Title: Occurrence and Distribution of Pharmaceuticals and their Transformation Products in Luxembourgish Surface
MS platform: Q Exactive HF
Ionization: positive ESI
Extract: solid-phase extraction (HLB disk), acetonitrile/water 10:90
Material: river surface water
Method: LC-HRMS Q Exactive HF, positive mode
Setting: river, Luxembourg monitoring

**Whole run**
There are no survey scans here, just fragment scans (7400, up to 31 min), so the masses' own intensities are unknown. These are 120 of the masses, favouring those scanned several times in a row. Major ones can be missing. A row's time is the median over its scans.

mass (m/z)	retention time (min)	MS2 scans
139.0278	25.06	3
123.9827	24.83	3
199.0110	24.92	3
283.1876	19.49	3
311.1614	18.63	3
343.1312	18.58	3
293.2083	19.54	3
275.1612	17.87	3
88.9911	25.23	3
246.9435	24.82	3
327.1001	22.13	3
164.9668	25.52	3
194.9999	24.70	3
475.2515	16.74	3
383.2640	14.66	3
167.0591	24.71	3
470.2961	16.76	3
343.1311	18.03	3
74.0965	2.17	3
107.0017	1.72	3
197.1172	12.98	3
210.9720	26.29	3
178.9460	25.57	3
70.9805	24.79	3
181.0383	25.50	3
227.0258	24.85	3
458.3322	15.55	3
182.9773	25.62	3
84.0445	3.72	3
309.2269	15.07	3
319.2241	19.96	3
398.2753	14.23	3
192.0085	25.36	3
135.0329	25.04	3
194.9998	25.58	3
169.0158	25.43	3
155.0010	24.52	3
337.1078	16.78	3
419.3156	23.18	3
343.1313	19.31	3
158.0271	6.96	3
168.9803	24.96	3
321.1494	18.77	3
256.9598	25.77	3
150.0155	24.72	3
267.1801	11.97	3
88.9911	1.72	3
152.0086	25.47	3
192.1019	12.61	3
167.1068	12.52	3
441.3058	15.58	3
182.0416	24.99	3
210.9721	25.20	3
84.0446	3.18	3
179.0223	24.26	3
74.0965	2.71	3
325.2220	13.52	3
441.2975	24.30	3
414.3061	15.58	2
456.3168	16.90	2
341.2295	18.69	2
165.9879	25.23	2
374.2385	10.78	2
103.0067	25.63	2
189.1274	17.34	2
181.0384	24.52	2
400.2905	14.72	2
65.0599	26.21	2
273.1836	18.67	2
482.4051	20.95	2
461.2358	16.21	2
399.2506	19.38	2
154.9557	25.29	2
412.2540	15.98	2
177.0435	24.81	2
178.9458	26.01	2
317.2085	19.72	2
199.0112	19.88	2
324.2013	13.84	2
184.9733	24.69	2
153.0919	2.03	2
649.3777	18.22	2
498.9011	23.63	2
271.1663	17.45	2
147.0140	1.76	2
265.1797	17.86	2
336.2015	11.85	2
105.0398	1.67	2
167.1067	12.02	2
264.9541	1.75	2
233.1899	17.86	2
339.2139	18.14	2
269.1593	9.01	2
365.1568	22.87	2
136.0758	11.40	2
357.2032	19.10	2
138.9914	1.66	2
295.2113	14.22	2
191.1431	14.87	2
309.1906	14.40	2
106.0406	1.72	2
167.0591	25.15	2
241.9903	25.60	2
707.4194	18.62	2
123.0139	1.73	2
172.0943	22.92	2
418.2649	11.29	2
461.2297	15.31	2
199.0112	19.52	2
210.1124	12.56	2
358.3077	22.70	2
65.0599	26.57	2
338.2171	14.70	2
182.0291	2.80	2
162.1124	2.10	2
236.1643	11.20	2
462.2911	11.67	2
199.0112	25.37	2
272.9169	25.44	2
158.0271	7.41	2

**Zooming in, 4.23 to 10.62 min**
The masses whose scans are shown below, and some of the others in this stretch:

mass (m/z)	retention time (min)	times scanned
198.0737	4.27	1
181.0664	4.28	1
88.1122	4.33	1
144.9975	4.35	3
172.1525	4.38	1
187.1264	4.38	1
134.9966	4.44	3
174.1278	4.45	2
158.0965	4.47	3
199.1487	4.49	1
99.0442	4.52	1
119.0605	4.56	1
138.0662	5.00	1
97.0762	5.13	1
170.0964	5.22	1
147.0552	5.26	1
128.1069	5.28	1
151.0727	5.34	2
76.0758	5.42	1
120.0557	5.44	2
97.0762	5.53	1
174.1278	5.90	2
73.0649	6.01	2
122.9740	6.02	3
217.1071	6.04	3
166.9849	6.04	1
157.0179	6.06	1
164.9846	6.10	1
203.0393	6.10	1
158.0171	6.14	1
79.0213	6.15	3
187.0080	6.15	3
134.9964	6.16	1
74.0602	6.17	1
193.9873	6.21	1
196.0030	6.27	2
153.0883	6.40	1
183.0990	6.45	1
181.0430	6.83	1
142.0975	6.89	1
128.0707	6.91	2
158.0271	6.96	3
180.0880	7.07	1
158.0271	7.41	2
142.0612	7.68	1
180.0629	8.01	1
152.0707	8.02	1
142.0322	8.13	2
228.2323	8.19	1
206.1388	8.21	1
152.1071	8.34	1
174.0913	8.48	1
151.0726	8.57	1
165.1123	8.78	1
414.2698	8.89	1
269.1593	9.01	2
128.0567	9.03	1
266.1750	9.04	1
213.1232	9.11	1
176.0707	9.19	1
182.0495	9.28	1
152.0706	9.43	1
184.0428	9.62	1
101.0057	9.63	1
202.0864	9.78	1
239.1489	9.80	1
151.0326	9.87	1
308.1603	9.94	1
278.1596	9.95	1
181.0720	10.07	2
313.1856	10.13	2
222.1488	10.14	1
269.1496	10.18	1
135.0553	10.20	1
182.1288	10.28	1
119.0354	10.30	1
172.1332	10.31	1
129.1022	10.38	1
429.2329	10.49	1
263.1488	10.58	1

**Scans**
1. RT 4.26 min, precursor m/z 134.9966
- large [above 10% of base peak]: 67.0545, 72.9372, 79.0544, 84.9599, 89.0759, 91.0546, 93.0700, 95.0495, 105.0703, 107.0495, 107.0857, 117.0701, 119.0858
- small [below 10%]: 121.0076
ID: Likely inorganic or metal-containing ion. This scan alone may not settle the call. (p = 0.78)

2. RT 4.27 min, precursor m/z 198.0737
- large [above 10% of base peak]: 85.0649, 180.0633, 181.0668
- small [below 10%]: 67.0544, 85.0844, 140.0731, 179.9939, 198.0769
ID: Best ion formula, uncertain: C7H13NNaO4+. Much of the strong signal is not assigned to this ion.

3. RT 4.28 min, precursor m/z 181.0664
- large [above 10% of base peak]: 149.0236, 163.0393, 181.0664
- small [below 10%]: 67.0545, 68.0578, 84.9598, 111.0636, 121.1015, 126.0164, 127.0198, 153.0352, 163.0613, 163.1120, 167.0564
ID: Low-mass fragments fit 67.0545 C5H7+.

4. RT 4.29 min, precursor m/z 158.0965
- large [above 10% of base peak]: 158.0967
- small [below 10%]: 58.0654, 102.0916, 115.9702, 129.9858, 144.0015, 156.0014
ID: No annotation.

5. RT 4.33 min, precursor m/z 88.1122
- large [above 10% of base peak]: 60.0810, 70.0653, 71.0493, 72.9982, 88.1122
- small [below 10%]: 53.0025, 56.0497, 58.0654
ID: Best ion formula, uncertain: C5H14N+. This spectrum alone may not be enough to confirm it.

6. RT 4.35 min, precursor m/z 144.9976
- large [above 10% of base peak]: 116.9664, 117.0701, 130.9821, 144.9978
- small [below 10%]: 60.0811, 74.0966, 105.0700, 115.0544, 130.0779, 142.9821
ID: Likely inorganic or metal-containing ion. (p = 0.80)

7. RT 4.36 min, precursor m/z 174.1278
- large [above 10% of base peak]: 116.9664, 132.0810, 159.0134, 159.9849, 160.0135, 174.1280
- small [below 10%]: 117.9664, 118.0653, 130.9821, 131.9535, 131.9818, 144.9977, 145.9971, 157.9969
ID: Best ion formula, uncertain: C12H16N+. Another ion of the same compound would help confirm this. Much of the strong signal is not assigned to this ion.

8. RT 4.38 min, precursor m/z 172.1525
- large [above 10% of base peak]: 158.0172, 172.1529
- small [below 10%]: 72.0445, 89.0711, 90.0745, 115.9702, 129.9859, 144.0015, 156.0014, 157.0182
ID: Best ion formula, uncertain: C9H19N2O+. The selected precursor is its M+1 isotope peak.

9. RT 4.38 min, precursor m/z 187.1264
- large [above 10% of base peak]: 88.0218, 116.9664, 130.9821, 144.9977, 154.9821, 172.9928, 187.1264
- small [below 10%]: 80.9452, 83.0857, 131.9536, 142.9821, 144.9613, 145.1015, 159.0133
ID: C9H19N2S+; most likely C9H18N2S as [M+H]+. No structure assigned. Much of the strong signal is not assigned to this ion.

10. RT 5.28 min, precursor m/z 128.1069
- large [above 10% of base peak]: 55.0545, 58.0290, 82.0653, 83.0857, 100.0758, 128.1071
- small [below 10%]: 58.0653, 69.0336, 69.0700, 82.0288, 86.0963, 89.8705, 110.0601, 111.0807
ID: C7H14NO+; most likely C7H13NO as [M+H]+. No structure assigned. (p = 0.78).
Peak formulas, by exact mass:
128.1071 = precursor
111.0807 = C7H11O+ (NH3 lost)
100.0758 = C5H10NO+ (C2H4 lost)
86.0963 = C5H12N+ (C2H2O lost)
83.0857 = C6H11+ (CH3NO lost)
82.0653 = C5H8N+ (C2H6O lost)
69.0700 = C5H9+ (C2H5NO lost)
69.0336 = C4H5O+ (C3H9N lost)
58.0653 = C3H8N+ (C4H6O lost)
58.0290 = C2H4NO+ (C5H10 lost)
55.0545 = C4H7+ (C3H7NO lost)

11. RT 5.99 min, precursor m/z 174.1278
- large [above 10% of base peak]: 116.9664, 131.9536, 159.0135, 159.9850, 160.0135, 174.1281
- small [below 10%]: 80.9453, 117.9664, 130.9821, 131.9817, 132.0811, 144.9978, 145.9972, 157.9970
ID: Best ion formula, uncertain: C12H16N+. Another ion of the same compound would help confirm this. Much of the strong signal is not assigned to this ion.

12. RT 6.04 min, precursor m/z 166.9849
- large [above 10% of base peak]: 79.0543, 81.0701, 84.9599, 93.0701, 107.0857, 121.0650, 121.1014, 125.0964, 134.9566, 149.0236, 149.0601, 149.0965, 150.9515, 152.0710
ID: Unassigned.

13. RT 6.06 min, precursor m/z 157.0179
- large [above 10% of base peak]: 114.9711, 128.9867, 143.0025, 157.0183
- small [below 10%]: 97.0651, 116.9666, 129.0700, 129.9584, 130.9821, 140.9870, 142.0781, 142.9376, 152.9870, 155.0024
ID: Losses from the precursor: C2H4 to 128.9867, C3H6 to 114.9711.

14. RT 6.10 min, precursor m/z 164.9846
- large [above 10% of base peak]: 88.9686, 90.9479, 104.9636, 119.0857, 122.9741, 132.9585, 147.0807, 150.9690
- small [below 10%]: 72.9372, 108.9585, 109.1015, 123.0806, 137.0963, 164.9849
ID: Reads as iron adduct ion (FeC3H9O4+). (p = 0.97)

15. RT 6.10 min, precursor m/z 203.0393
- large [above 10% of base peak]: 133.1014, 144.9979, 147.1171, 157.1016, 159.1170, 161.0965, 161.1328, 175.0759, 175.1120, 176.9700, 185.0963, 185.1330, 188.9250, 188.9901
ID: Unassigned.

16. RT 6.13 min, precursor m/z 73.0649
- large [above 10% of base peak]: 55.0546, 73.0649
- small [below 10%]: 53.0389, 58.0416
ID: C4H9O+; most likely C4H8O as [M+H]+. No structure assigned. This scan alone may not settle the call. (p = 0.88).
Peak formulas, by exact mass:
73.0649 = precursor
55.0546 = C4H7+ (H2O lost)
Candidates for C4H8O [M+H]+, with the chance of each:
0.42 Butanone, CCC(C)=O
0.10 2-methylpropanal, CC(C)C=O
0.48 other

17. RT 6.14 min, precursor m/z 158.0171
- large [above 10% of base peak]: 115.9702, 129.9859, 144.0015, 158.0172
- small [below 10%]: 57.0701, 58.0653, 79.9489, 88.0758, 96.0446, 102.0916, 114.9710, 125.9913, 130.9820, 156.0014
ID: Likely metal adduct ion. (p = 0.65)

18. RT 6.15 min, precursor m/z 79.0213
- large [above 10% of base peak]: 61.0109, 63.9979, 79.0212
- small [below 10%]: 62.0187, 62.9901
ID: C2H6OS, seen as [M+H]+; assigned to Dimethyl sulfoxide, C[S+](C)[O-]. (p = 0.90).
Peak formulas, by exact mass:
79.0212 = precursor
61.0109 = C2H5S+ (H2O lost)
Candidates for C2H6OS [M+H]+, with the chance of each:
0.90 Dimethyl sulfoxide, C[S+](C)[O-]
0.10 other

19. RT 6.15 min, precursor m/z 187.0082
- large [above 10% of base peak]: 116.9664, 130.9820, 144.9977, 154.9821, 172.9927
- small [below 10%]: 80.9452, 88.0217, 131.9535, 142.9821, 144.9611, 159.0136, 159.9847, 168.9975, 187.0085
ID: Losses from the precursor: CH4O to 154.9821, C2H2O to 144.9977.

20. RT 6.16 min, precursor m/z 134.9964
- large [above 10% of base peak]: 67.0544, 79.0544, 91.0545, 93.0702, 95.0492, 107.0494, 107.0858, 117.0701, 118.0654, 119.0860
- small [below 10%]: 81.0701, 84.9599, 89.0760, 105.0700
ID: No annotation.

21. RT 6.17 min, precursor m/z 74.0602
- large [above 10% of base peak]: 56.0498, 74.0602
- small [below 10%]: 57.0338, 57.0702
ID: C3H8NO+; most likely C3H7NO as [M+H]+. No structure assigned. (p = 0.92).
Peak formulas, by exact mass:
74.0602 = precursor
57.0338 = C3H5O+ (NH3 lost)
56.0498 = C3H6N+ (H2O lost)
Candidates for C3H7NO [M+H]+, with the chance of each:
0.28 Aminoacetone, CC(=O)CN
0.72 other

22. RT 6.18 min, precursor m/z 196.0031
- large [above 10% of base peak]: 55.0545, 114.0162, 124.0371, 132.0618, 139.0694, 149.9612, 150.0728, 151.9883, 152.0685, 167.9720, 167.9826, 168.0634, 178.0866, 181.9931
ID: Likely inorganic or metal-containing ion. This scan alone may not settle the call. (p = 0.78)

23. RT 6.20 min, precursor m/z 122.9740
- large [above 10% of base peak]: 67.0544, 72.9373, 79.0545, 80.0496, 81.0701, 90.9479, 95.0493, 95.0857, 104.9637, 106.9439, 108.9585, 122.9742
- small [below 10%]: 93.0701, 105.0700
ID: Losses from the precursor: H2O to 104.9637, CH4O to 90.9479.

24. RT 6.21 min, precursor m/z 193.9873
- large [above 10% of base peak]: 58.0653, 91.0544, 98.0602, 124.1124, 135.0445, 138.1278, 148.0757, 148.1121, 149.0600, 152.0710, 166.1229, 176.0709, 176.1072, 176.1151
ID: Unknown.

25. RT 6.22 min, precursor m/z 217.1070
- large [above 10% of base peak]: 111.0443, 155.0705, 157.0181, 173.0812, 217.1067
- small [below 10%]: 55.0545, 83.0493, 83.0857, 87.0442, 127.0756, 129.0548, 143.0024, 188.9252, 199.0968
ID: C10H17O5+; most likely C10H16O5 as [M+H]+. No structure assigned. (p = 0.81).
Peak formulas, by exact mass:
217.1067 = precursor
199.0968 = C10H15O4+ (H2O lost)
173.0812 = C8H13O4+ (C2H4O lost)
155.0705 = C8H11O3+ (C2H6O2 lost)
129.0548 = C6H9O3+ (C4H8O2 lost)
127.0756 = C7H11O2+ (C3H6O3 lost)
111.0443 = C6H7O2+
87.0442 = C4H7O2+
83.0857 = C6H11+
83.0493 = C5H7O+
55.0545 = C4H7+
Candidates, with the chance of each:
0.21 Lactone G (AA-DEG), O=C1CCCCC(=O)OCCOCCO1 as [M+H]+
0.06 bis(2-hydroxyethyl) hexanedioate, O=C(CCCCC(=O)OCCO)OCCO as [M+H-H2O]+
0.73 other

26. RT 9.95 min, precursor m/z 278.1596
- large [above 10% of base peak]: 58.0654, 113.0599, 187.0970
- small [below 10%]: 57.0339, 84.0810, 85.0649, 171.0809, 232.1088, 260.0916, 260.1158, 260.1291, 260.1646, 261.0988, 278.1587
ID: Best ion formula, uncertain: C12H24NO6+. (p = 0.61).
Peak formulas, by exact mass:
278.1587 = precursor
187.0970 = C9H15O4+ (C3H9NO2 lost)
113.0599 = C6H9O2+
58.0654 = C3H8N+
57.0339 = C3H5O+

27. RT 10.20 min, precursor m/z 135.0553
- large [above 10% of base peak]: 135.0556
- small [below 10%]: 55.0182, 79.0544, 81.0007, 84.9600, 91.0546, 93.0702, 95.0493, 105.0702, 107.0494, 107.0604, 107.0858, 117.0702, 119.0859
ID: C7H7N2O+; most likely C7H6N2O as [M+H]+. No structure assigned.

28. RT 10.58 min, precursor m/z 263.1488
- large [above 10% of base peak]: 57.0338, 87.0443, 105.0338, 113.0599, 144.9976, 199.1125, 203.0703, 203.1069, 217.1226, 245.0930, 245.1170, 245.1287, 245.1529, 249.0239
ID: Low-mass fragments fit 113.0599 C6H9O2+, 87.0443 C4H7O2+, 57.0338 C3H5O+.

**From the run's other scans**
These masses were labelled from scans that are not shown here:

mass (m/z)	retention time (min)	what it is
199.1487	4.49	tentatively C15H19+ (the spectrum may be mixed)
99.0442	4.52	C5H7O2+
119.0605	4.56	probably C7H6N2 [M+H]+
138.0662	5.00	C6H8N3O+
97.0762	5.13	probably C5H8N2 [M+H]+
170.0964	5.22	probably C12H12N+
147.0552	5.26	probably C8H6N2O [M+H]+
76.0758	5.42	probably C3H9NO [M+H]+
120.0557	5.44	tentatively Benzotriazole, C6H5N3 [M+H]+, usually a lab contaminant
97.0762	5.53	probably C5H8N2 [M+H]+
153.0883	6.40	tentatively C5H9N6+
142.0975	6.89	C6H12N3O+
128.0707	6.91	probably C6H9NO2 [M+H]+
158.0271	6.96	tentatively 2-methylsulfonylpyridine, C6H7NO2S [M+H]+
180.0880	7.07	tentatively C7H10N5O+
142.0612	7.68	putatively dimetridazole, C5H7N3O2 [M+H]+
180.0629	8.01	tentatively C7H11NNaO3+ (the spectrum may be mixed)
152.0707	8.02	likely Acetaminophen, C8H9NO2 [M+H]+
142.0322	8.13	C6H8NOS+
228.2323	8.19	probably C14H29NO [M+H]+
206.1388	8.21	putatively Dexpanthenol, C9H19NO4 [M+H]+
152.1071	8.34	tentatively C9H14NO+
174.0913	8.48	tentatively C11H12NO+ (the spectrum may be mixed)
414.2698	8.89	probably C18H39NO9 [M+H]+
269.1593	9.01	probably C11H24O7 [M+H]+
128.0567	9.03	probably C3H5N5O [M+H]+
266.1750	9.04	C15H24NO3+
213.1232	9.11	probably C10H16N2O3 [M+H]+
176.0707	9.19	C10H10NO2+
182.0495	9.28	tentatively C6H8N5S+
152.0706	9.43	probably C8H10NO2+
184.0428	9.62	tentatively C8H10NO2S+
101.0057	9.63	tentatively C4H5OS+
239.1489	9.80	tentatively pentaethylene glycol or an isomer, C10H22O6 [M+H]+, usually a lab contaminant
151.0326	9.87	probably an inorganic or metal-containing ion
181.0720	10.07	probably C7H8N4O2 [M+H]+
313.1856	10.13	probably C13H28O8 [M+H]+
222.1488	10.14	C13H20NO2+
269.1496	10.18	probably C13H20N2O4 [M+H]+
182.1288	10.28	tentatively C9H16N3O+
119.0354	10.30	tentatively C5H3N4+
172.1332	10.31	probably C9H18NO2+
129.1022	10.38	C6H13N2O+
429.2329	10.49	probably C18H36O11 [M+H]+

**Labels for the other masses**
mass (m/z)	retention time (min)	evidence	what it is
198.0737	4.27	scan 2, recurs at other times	tentatively C7H13NNaO4+ (the spectrum may be mixed) (perhaps background, or a peak's tail)
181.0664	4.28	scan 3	no label
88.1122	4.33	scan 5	tentatively C5H14N+
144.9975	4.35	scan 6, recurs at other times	probably an inorganic or metal-containing ion (perhaps background, or a peak's tail)
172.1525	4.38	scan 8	perhaps an isotope peak of C9H19N2O+
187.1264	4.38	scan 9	probably C9H18N2S [M+H]+ (the spectrum may be mixed)
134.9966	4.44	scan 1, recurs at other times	probably an inorganic or metal-containing ion (perhaps background, or a peak's tail)
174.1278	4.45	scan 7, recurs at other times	tentatively C12H16N+ (the spectrum may be mixed) (perhaps background, or a peak's tail)
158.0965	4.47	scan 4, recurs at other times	no label (perhaps background, or a peak's tail)
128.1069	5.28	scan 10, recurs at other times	probably C7H13NO [M+H]+ (perhaps background, or a peak's tail)
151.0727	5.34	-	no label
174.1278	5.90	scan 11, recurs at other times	tentatively C12H16N+ (the spectrum may be mixed) (perhaps background, or a peak's tail)
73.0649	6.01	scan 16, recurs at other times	probably C4H8O [M+H]+ (perhaps background, or a peak's tail)
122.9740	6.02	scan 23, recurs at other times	no label (perhaps background, or a peak's tail)
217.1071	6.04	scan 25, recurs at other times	probably C10H16O5 [M+H]+ (perhaps background, or a peak's tail)
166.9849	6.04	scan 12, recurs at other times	no label (perhaps background, or a peak's tail)
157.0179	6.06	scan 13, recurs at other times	no label (perhaps background, or a peak's tail)
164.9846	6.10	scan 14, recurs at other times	probably an iron adduct ion (perhaps background, or a peak's tail)
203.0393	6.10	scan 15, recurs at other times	no label (perhaps background, or a peak's tail)
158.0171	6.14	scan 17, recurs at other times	probably a metal adduct ion (perhaps background, or a peak's tail)
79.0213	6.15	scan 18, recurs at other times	Dimethyl sulfoxide, C2H6OS [M+H]+, usually a lab contaminant (perhaps background, or a peak's tail)
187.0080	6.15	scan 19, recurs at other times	no label (perhaps background, or a peak's tail)
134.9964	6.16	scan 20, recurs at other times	no label (perhaps background, or a peak's tail)
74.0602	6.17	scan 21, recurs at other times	probably C3H7NO [M+H]+ (perhaps background, or a peak's tail)
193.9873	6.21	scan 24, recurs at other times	no label (perhaps background, or a peak's tail)
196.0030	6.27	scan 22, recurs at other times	probably an inorganic or metal-containing ion (perhaps background, or a peak's tail)
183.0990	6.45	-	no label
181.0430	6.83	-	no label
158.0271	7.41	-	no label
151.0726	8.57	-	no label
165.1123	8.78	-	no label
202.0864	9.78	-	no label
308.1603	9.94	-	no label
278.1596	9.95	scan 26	tentatively C12H24NO6+
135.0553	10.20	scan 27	probably C7H6N2O [M+H]+
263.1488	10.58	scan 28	no label